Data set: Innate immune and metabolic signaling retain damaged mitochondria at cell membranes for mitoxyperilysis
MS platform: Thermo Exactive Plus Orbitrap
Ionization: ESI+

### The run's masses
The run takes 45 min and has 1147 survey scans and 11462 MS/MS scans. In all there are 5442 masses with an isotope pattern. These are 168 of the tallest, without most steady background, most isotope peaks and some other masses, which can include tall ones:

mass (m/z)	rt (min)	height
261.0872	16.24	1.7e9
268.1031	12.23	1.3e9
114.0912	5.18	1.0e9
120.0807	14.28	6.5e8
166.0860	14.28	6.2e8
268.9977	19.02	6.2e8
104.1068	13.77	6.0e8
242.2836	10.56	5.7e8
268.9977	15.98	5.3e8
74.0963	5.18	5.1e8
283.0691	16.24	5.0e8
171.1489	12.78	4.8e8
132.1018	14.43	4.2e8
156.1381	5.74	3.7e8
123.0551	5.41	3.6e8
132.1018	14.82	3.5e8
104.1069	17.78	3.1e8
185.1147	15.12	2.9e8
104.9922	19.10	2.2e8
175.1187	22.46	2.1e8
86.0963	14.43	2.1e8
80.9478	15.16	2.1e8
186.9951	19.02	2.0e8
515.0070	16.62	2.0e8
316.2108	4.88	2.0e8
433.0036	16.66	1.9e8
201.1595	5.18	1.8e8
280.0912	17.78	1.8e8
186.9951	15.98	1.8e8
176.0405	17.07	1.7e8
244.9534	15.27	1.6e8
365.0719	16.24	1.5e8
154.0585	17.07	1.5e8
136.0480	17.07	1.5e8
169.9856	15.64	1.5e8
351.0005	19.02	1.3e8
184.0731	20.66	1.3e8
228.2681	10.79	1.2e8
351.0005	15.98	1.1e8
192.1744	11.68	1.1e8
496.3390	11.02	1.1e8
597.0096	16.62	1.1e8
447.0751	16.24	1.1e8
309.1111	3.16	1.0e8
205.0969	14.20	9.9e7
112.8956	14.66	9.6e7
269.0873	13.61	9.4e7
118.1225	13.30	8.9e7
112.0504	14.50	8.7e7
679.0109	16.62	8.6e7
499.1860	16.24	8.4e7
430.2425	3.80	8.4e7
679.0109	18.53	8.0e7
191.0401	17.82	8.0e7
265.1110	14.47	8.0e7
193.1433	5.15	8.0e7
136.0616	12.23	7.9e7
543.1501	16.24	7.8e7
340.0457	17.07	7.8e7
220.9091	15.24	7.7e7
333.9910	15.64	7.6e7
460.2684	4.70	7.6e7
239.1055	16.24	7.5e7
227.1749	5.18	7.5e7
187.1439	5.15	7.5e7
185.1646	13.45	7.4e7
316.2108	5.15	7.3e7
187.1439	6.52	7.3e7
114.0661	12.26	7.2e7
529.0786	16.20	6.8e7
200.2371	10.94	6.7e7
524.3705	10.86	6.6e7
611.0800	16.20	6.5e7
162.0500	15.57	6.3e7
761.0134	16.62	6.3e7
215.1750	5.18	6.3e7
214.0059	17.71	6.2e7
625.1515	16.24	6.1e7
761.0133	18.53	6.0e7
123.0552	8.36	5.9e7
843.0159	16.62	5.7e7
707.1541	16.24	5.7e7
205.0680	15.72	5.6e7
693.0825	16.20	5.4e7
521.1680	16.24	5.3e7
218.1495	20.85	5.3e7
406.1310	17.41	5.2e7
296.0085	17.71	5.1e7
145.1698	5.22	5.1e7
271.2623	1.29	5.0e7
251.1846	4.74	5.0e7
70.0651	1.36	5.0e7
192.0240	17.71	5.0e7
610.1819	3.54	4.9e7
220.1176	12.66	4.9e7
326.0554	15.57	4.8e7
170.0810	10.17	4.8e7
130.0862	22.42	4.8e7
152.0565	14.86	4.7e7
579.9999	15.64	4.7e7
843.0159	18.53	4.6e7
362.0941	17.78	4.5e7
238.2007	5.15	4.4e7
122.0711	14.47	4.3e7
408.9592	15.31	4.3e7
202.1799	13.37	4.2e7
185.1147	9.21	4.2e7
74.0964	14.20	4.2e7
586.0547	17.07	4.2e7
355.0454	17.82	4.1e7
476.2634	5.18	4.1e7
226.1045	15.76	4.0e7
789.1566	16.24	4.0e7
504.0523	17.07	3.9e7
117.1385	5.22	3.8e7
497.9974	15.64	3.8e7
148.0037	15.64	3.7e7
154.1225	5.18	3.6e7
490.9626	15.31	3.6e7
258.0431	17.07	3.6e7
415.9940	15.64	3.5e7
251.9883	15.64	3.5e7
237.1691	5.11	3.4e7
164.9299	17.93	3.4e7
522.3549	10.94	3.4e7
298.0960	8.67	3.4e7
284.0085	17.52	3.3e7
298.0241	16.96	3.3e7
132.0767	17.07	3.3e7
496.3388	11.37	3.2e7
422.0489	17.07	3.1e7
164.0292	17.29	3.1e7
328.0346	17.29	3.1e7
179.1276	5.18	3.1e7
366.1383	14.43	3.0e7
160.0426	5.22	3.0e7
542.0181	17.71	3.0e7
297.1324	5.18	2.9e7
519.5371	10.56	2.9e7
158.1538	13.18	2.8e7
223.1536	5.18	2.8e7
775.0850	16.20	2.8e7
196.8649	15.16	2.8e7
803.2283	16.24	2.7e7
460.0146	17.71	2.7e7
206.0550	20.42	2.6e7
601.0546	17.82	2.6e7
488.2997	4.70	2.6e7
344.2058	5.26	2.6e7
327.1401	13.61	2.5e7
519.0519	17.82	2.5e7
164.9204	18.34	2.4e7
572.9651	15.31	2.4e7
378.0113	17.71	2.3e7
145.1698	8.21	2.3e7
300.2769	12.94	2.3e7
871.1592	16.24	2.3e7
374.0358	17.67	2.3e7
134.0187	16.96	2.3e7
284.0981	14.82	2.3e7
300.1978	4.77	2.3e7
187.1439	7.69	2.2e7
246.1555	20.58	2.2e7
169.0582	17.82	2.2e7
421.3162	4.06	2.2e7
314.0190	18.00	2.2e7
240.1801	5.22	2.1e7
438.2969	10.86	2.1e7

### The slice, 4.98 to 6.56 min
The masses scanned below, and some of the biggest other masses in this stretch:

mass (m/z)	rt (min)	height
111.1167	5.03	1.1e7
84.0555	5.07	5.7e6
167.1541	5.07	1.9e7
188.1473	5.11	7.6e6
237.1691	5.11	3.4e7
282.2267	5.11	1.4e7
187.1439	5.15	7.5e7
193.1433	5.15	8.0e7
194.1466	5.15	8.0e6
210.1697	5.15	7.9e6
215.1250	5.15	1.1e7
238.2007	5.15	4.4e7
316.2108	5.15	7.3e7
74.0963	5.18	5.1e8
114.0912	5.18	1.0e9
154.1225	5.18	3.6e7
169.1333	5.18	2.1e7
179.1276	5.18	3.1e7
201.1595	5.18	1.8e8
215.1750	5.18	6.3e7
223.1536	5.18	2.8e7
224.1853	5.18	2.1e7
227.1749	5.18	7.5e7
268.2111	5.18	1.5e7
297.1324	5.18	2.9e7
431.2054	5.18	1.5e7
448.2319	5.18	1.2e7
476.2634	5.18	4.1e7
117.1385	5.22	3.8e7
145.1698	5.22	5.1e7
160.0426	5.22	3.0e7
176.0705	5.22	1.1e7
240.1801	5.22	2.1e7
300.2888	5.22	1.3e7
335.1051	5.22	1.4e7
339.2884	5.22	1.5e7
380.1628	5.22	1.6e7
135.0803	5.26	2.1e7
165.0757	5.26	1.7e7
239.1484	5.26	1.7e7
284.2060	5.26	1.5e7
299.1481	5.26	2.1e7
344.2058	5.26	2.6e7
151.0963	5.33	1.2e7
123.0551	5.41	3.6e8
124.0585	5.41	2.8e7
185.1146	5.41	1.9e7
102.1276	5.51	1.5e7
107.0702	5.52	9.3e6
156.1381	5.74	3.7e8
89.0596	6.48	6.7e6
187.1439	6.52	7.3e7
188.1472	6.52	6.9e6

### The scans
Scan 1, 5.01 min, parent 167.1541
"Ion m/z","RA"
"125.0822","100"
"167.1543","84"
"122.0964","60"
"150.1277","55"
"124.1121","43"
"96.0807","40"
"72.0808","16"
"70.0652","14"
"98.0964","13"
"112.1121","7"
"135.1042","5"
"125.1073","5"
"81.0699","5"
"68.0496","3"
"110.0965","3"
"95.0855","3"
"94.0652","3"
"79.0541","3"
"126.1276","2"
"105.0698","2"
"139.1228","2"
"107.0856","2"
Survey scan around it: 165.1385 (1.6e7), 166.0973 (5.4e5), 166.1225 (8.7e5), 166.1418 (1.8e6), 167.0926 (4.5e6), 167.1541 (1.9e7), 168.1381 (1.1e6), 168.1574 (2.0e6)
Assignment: Ion formula C10H19N2+; adduct and structure open. (p = 0.99). Likely class: Organonitrogen compounds.
Fragment ions:
- 70.0652 C4H8N+ (loss of C6H11N)
- 72.0808 C4H10N+ (loss of C6H9N)
- 81.0699 C6H9+ (loss of C4H10N2)
- 96.0807 C6H10N+ (loss of C4H9N)
- 98.0964 C6H12N+ (loss of C4H7N)
- 112.1121 C7H14N+ (loss of C3H5N)
- 122.0964 C8H12N+ (loss of C2H7N)
- 124.1121 C8H14N+ (loss of C2H5N)
- 125.1073 C7H13N2+ (loss of C3H6)
- 150.1277 C10H16N+ (loss of NH3)
- 167.1543 precursor

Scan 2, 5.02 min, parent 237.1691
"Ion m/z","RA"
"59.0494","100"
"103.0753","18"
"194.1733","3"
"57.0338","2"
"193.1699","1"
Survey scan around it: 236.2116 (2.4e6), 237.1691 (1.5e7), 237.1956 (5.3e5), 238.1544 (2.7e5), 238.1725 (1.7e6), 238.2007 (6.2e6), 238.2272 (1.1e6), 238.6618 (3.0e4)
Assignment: C11H25O5+; most likely C11H24O5 as [M+H]+. No structure assigned. (p = 0.99). Likely class: Organooxygen compounds.
Fragment ions:
- 59.0494 C3H7O+ (loss of C8H18O4)
- 103.0753 C5H11O2+ (loss of C6H14O3)

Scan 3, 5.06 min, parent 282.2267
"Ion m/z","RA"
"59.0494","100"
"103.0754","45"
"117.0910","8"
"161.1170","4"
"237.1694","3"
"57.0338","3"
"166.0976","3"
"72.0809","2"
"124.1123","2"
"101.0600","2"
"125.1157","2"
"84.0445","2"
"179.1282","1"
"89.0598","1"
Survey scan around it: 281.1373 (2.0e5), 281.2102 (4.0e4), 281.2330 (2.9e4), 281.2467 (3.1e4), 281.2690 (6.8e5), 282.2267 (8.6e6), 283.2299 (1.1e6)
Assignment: Tentative composition C13H32NO5+. (p = 0.70). Likely class: Organooxygen compounds.
Fragment ions:
- 59.0494 C3H7O+
- 103.0754 C5H11O2+
- 117.0910 C6H13O2+

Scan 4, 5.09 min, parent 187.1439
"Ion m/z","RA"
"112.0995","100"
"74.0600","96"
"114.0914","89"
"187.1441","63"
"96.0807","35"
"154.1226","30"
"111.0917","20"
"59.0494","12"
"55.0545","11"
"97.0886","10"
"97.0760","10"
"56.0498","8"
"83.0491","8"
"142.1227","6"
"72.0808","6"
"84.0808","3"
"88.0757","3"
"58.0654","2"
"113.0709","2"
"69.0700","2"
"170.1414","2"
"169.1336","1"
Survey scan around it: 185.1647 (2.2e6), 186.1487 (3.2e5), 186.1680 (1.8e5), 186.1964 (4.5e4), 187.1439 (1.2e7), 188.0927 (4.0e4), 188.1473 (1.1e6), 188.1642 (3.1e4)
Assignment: C9H19N2O2+; most likely C9H18N2O2 as [M+H]+. No structure assigned. (p = 0.90).
Fragment ions:
- 55.0545 C4H7+ (loss of C5H12N2O2)
- 56.0498 C3H6N+ (loss of C6H13NO2)
- 59.0494 C3H7O+ (loss of C6H12N2O)
- 72.0808 C4H10N+ (loss of C5H9NO2)
- 74.0600 C3H8NO+ (loss of C6H11NO)
- 83.0491 C5H7O+ (loss of C4H12N2O)
- 96.0807 C6H10N+ (loss of C3H9NO2)
- 97.0760 C5H9N2+ (loss of C4H10O2)
- 111.0917 C6H11N2+ (loss of C3H8O2)
- 114.0914 C6H12NO+ (loss of C3H7NO)
- 142.1227 C8H16NO+ (loss of CH3NO)
- 187.1441 precursor
Structure candidates for C9H18N2O2 [M+H]+, most likely first:
- CC1(C)CC(=NO)CC(C)(C)N1O (25%)
- 5-ethyl-3-hydroxy-2,2,4,4-tetramethyl-1-oxidoimidazol-1-ium, CCC1=[N+]([O-])C(C)(C)N(O)C1(C)C (11%)
- 3-hydroxy-2,2,4,4,6-pentamethyl-1-oxido-5H-pyrimidin-1-ium, CC1=[N+]([O-])C(C)(C)N(O)C(C)(C)C1 (7%)
- CC1=[N+]([O-])C(C)C(C)N(O)C1(C)C (5%)
- not listed (52%)

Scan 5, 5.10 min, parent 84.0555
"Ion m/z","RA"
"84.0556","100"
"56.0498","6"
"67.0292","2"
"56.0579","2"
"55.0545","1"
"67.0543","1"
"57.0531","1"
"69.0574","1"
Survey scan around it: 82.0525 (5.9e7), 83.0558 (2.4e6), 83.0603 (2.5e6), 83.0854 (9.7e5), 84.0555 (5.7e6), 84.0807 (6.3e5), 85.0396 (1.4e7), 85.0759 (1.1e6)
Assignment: Ion formula C3H6N3+; adduct and structure open. A better scan would help confirm this.

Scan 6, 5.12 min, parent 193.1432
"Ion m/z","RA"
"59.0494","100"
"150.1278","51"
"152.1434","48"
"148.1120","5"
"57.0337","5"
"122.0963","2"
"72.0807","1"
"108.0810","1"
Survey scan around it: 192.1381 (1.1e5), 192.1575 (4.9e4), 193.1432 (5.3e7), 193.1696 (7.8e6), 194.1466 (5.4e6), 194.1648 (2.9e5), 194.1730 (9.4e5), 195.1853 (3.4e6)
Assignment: C9H21O4+; most likely C9H20O4 as [M+H]+. No structure assigned. (p = 0.72). Likely class: Organooxygen compounds.
Fragment ions:
- 57.0337 C3H5O+
- 59.0494 C3H7O+ (loss of C6H14O3)
Structure candidates for C9H20O4 [M+H]+, most likely first:
- 2-[2-(2-hydroxypropoxy)propoxy]propan-1-ol, CC(O)COC(C)COC(C)CO (12%)
- 3-[3-(3-hydroxypropoxy)propoxy]propan-1-ol, OCCCOCCCOCCCO (5%)
- not listed (83%)

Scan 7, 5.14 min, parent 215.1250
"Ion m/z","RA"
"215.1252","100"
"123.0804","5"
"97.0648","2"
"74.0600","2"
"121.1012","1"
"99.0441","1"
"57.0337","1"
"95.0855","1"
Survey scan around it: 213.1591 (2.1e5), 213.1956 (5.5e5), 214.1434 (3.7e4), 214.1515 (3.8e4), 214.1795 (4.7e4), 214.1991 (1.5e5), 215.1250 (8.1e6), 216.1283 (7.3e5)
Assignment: Elutes with scan 6, and the two masses fit one molecule, C9H20O4, as [M+H]+ there and [M+Na]+ here. The ion is then C9H20NaO4+.
Fragment ions:
- 57.0337 C3H5O+
- 95.0855 C7H11+
- 97.0648 C6H9O+
- 99.0441 C5H7O2+
- 121.1012 C9H13+
- 123.0804 C8H11O+
- 215.1252 precursor

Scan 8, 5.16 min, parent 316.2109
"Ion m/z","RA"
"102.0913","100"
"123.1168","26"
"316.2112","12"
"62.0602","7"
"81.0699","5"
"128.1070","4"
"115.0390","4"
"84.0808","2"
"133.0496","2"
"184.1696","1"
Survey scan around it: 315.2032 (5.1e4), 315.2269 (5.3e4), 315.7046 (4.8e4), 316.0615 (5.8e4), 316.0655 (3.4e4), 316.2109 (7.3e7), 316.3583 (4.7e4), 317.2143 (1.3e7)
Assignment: C16H30NO5+; most likely C16H29NO5 as [M+H]+. No structure assigned. (p = 0.91). Likely class: Fatty Acyls.
Fragment ions:
- 62.0602 C2H8NO+
- 81.0699 C6H9+
- 102.0913 C5H12NO+
- 115.0390 C5H7O3+
- 123.1168 C9H15+ (loss of C7H15NO5)
- 128.1070 C7H14NO+ (loss of C9H16O4)
- 316.2112 precursor
Structure candidates for C16H29NO5 [M+H]+, most likely first:
- COC(=O)CCC(=O)OCCN1C(C)(C)CC(O)CC1(C)C (10%)
- CC1(C)CC(OC(=O)CCCC(=O)O)CC(C)(C)N1CCO (in silico) (3%)
- COC(=O)CCC(=O)OC1CC(C)(C)N(CCO)C(C)(C)C1 (in silico) (3%)
- not listed (84%)

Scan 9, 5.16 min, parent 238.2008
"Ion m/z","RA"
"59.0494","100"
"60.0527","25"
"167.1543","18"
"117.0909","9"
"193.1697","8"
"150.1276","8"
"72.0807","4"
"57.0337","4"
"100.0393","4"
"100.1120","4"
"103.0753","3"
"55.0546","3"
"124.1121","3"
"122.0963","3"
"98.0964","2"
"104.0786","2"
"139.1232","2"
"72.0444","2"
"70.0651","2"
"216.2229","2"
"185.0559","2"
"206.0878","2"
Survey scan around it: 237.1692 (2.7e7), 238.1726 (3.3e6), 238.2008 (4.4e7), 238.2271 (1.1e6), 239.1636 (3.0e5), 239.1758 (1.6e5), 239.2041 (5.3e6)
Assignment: C11H28NO4+; most likely C11H24O4 as [M+NH4]+. No structure assigned. (p = 0.90). Likely class: Organooxygen compounds.
Fragment ions:
- 59.0494 C3H7O+
- 117.0909 C6H13O2+
- 150.1276 C10H16N+
Structure candidates for C11H24O4 [M+NH4]+, most likely first:
- CCOC(C)OCC(C)OC(C)OCC (8%)
- 1-[1-(1-ethoxypropan-2-yloxy)propan-2-yloxy]propan-2-ol, CCOCC(C)OCC(C)OCC(C)O (4%)
- not listed (88%)

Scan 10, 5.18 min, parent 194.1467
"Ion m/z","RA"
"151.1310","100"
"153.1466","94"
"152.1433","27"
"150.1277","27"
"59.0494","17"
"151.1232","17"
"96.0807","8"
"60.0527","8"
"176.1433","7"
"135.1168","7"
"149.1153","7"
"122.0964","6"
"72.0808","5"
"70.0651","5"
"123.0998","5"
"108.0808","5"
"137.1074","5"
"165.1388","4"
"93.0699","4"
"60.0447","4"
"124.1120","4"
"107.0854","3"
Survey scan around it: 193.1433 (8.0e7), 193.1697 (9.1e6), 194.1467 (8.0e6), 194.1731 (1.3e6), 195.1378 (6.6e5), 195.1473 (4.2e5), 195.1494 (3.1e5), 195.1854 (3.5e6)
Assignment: Tentative composition C9H21O4+. What was isolated is the M+1 isotope of that ion.

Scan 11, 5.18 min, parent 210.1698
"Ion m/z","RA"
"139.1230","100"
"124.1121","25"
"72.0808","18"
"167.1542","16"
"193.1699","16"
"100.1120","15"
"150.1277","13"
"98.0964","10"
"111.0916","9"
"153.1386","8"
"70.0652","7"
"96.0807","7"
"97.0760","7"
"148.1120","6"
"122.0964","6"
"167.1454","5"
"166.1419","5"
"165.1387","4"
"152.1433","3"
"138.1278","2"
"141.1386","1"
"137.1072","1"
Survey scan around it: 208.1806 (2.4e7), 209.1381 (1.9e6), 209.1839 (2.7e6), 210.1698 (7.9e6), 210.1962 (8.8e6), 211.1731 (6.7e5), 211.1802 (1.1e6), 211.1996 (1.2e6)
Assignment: Appears at about the same time as scan 6, and the two masses fit one molecule, C9H20O4, as [M+H]+ there and [M+NH4]+ here. The ion is then C9H24NO4+.

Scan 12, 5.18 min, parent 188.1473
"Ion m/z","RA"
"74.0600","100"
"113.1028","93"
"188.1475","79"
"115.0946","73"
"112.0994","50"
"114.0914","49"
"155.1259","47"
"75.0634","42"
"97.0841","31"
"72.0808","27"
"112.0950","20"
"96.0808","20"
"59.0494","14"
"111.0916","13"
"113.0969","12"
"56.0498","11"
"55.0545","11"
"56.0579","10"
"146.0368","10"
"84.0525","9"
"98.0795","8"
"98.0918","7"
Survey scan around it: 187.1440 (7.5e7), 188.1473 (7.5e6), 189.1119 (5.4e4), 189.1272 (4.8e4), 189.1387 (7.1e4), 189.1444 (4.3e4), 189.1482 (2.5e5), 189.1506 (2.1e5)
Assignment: Ion formula C9H19N2O2+; adduct and structure open. What was isolated is the M+1 isotope of that ion.

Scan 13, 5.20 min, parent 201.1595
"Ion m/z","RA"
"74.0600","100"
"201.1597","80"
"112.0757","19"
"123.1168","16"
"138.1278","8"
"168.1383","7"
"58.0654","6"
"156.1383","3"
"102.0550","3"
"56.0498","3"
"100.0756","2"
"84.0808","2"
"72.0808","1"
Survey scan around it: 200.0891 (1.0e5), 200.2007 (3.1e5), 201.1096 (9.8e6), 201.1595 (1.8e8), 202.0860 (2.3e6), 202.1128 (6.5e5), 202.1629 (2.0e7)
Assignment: C10H21N2O2+; most likely C10H20N2O2 as [M+H]+. No structure assigned. (p = 0.87).
Fragment ions:
- 58.0654 C3H8N+ (loss of C7H13NO2)
- 74.0600 C3H8NO+ (loss of C7H13NO)
- 112.0757 C6H10NO+ (loss of C4H11NO)
- 123.1168 C9H15+ (loss of CH6N2O2)
- 138.1278 C9H16N+ (loss of CH5NO2)
- 201.1597 precursor
Structure candidates for C10H20N2O2 [M+H]+, most likely first:
- N-(1-hydroxy-2,2,6,6-tetramethylpiperidin-4-yl)formamide, CC1(C)CC(NC=O)CC(C)(C)N1O (62%)
- not listed (38%)

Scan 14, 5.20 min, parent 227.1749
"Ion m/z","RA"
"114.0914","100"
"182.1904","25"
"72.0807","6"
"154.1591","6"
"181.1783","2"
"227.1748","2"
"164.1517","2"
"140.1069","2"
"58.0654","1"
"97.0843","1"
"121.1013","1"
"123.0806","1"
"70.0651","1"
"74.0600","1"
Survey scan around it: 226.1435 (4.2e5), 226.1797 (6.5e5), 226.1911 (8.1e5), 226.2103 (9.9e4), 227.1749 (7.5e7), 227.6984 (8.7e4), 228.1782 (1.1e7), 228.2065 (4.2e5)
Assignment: Ion formula C12H23N2O2+; adduct and structure open. (p = 0.99).
Fragment ions:
- 72.0807 C4H10N+ (loss of C8H13NO2)
- 114.0914 C6H12NO+ (loss of C6H11NO)
- 154.1591 C10H20N+ (loss of C2H3NO2)
- 227.1748 precursor

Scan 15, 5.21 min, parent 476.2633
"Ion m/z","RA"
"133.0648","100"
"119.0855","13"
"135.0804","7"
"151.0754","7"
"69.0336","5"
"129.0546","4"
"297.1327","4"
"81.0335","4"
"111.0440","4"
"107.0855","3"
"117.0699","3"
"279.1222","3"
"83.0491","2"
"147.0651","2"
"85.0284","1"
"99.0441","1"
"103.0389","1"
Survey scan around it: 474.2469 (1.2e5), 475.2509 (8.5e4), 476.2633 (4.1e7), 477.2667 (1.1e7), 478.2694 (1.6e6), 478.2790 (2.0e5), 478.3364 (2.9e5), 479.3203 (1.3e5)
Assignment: Tentative composition C26H38NO7+. (p = 0.52).
Fragment ions:
- 69.0336 C4H5O+
- 81.0335 C5H5O+
- 119.0855 C9H11+
- 129.0546 C6H9O3+
- 133.0648 C9H9O+
- 135.0804 C9H11O+
- 151.0754 C9H11O2+
- 297.1327 C15H21O6+ (loss of C11H17NO)

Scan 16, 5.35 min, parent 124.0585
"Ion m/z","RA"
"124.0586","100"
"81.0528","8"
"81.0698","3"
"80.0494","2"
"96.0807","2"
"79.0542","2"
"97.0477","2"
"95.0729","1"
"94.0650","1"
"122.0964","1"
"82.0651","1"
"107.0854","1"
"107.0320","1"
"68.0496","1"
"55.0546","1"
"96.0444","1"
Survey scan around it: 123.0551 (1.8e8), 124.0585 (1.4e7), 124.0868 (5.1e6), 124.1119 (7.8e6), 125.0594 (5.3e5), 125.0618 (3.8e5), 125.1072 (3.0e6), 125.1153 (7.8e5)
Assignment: Tentative composition C6H7N2O+. What was isolated is the M+1 isotope of that ion. The spectrum may be mixed.

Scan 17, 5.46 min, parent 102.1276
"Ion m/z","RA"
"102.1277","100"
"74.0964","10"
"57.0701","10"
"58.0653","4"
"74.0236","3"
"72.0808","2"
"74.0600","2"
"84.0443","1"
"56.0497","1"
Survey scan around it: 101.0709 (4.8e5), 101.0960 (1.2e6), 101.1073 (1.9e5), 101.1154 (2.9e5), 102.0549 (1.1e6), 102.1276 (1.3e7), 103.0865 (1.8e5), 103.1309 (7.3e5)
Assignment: C6H16N+; most likely C6H15N as [M+H]+. No structure assigned. (p = 0.90). Likely class: Organonitrogen compounds.
Fragment ions:
- 57.0701 C4H9+ (loss of C2H7N)
- 58.0653 C3H8N+ (loss of C3H8)
- 72.0808 C4H10N+ (loss of C2H6)
- 74.0964 C4H12N+ (loss of C2H4)
- 102.1277 precursor
Structure candidates for C6H15N [M+H]+, most likely first:
- Triethylamine, CCN(CC)CC (46%)
- N,N-dimethylbutylamine, CCCCN(C)C (10%)
- not listed (44%)

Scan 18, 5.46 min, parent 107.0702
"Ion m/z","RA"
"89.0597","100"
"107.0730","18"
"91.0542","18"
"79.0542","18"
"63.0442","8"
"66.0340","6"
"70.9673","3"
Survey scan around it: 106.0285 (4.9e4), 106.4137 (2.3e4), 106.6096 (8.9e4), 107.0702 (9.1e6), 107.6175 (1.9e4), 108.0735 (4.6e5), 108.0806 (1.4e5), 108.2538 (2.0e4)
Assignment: [M+H]+ of C4H10O3; a weak lead is Diethylene glycol, OCCOCCO or something close to it. (p = 0.52). Likely class: Organooxygen compounds.
Fragment ions:
- 63.0442 C2H7O2+ (loss of C2H4O)
- 89.0597 C4H9O2+ (loss of H2O)
Structure candidates for C4H10O3 [M+H]+, most likely first:
- Diethylene glycol, OCCOCCO (47%)
- not listed (53%)

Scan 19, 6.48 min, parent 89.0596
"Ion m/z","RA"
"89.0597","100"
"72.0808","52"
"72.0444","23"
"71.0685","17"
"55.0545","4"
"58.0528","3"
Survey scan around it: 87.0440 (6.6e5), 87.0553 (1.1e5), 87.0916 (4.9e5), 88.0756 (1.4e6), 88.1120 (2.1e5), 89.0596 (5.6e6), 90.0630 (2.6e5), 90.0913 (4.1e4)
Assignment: Tentative composition C4H9O2+. A better scan would help confirm this.

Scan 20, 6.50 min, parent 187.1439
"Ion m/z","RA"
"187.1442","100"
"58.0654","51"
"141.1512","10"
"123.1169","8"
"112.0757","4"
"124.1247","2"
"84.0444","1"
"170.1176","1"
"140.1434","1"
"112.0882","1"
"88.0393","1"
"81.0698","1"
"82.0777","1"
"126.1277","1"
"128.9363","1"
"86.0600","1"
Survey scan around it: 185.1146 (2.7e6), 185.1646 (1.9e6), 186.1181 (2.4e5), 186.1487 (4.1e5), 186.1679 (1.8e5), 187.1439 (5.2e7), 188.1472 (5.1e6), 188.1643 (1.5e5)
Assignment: Tentatively 2,2,6,6-tetramethyl-4-nitropiperidine, CC1(C)CC([N+](=O)[O-])CC(C)(C)N1 (C9H18N2O2, [M+H]+). (p = 0.62).
Fragment ions:
- 58.0654 C3H8N+ (loss of C6H11NO2)
- 112.0757 C6H10NO+ (loss of C3H9NO)
- 187.1442 precursor
Structure candidates for C9H18N2O2 [M+H]+, most likely first:
- 2,2,6,6-tetramethyl-4-nitropiperidine, CC1(C)CC([N+](=O)[O-])CC(C)(C)N1 (62%)
- not listed (38%)

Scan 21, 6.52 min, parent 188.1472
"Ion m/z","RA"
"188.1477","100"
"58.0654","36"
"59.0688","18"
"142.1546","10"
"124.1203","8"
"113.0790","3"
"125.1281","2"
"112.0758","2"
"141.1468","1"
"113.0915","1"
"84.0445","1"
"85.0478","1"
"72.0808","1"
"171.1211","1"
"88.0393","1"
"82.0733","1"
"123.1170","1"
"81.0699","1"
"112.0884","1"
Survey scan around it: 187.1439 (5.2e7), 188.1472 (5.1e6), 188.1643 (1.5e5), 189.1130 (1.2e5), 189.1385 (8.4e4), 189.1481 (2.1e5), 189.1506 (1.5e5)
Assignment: Tentatively 2,2,6,6-tetramethyl-4-nitropiperidine, CC1(C)CC([N+](=O)[O-])CC(C)(C)N1 (C9H18N2O2, [M+H]+). What was isolated is the M+1 isotope of that ion. (p = 0.57)

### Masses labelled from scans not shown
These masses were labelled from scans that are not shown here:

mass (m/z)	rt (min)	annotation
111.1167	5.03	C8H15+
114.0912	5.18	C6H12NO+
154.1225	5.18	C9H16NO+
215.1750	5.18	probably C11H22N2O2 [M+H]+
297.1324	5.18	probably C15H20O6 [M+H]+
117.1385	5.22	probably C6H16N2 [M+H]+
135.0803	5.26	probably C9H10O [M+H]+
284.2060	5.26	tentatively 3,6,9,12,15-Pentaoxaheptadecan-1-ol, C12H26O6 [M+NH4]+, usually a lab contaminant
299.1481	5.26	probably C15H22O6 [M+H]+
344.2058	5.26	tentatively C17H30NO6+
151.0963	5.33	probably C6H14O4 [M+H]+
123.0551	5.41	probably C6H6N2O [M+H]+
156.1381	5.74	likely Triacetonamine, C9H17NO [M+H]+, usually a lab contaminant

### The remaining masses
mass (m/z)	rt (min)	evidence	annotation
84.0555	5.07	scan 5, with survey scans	probably an isotope peak of 82.0525, and not the ion that its scan alone suggests
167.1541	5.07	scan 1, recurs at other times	C10H19N2+ (perhaps background, or a peak's tail)
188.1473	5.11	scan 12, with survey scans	probably an isotope peak of 187.1439
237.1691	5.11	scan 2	probably C11H24O5 [M+H]+
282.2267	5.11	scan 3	tentatively C13H32NO5+
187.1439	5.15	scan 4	probably C9H18N2O2 [M+H]+
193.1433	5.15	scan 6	probably C9H20O4 [M+H]+
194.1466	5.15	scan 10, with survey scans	probably an isotope peak of 193.1433
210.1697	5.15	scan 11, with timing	probably [M+NH4]+ of the molecule that gives 193.1433 (C9H20O4)
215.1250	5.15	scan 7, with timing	probably [M+Na]+ of the molecule that gives 193.1433 (C9H20O4)
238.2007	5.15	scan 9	probably C11H24O4 [M+NH4]+
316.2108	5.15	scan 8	probably C16H29NO5 [M+H]+
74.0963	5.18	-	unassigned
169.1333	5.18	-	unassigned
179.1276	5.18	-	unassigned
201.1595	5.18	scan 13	probably C10H20N2O2 [M+H]+
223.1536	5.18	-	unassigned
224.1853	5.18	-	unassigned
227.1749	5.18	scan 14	C12H23N2O2+
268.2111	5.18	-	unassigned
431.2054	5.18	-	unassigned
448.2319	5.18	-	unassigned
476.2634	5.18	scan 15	tentatively C26H38NO7+
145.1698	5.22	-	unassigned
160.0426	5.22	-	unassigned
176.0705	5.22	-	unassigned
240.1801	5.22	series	probably a PEG-type polymer or detergent, one of a series 44.026 Da apart in neutral mass
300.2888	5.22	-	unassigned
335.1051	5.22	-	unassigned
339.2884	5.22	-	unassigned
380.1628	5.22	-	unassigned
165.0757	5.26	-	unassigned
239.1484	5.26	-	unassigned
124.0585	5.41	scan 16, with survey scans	probably an isotope peak of 123.0551
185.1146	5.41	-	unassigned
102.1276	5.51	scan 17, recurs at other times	probably C6H15N [M+H]+ (perhaps background, or a peak's tail)
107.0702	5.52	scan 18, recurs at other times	tentatively Diethylene glycol or an isomer, C4H10O3 [M+H]+, usually a lab contaminant (perhaps background, or a peak's tail)
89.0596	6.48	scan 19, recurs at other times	tentatively C4H9O2+ (perhaps background, or a peak's tail)
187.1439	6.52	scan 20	tentatively 2,2,6,6-tetramethyl-4-nitropiperidine, C9H18N2O2 [M+H]+, usually a lab contaminant
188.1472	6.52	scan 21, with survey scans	probably an isotope peak of 187.1439

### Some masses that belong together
- At 5.15 min, 3 masses probably come from one molecule, C9H20O4: 193.1433 [M+H]+, 215.1250 [M+Na]+ and 210.1697 [M+NH4]+.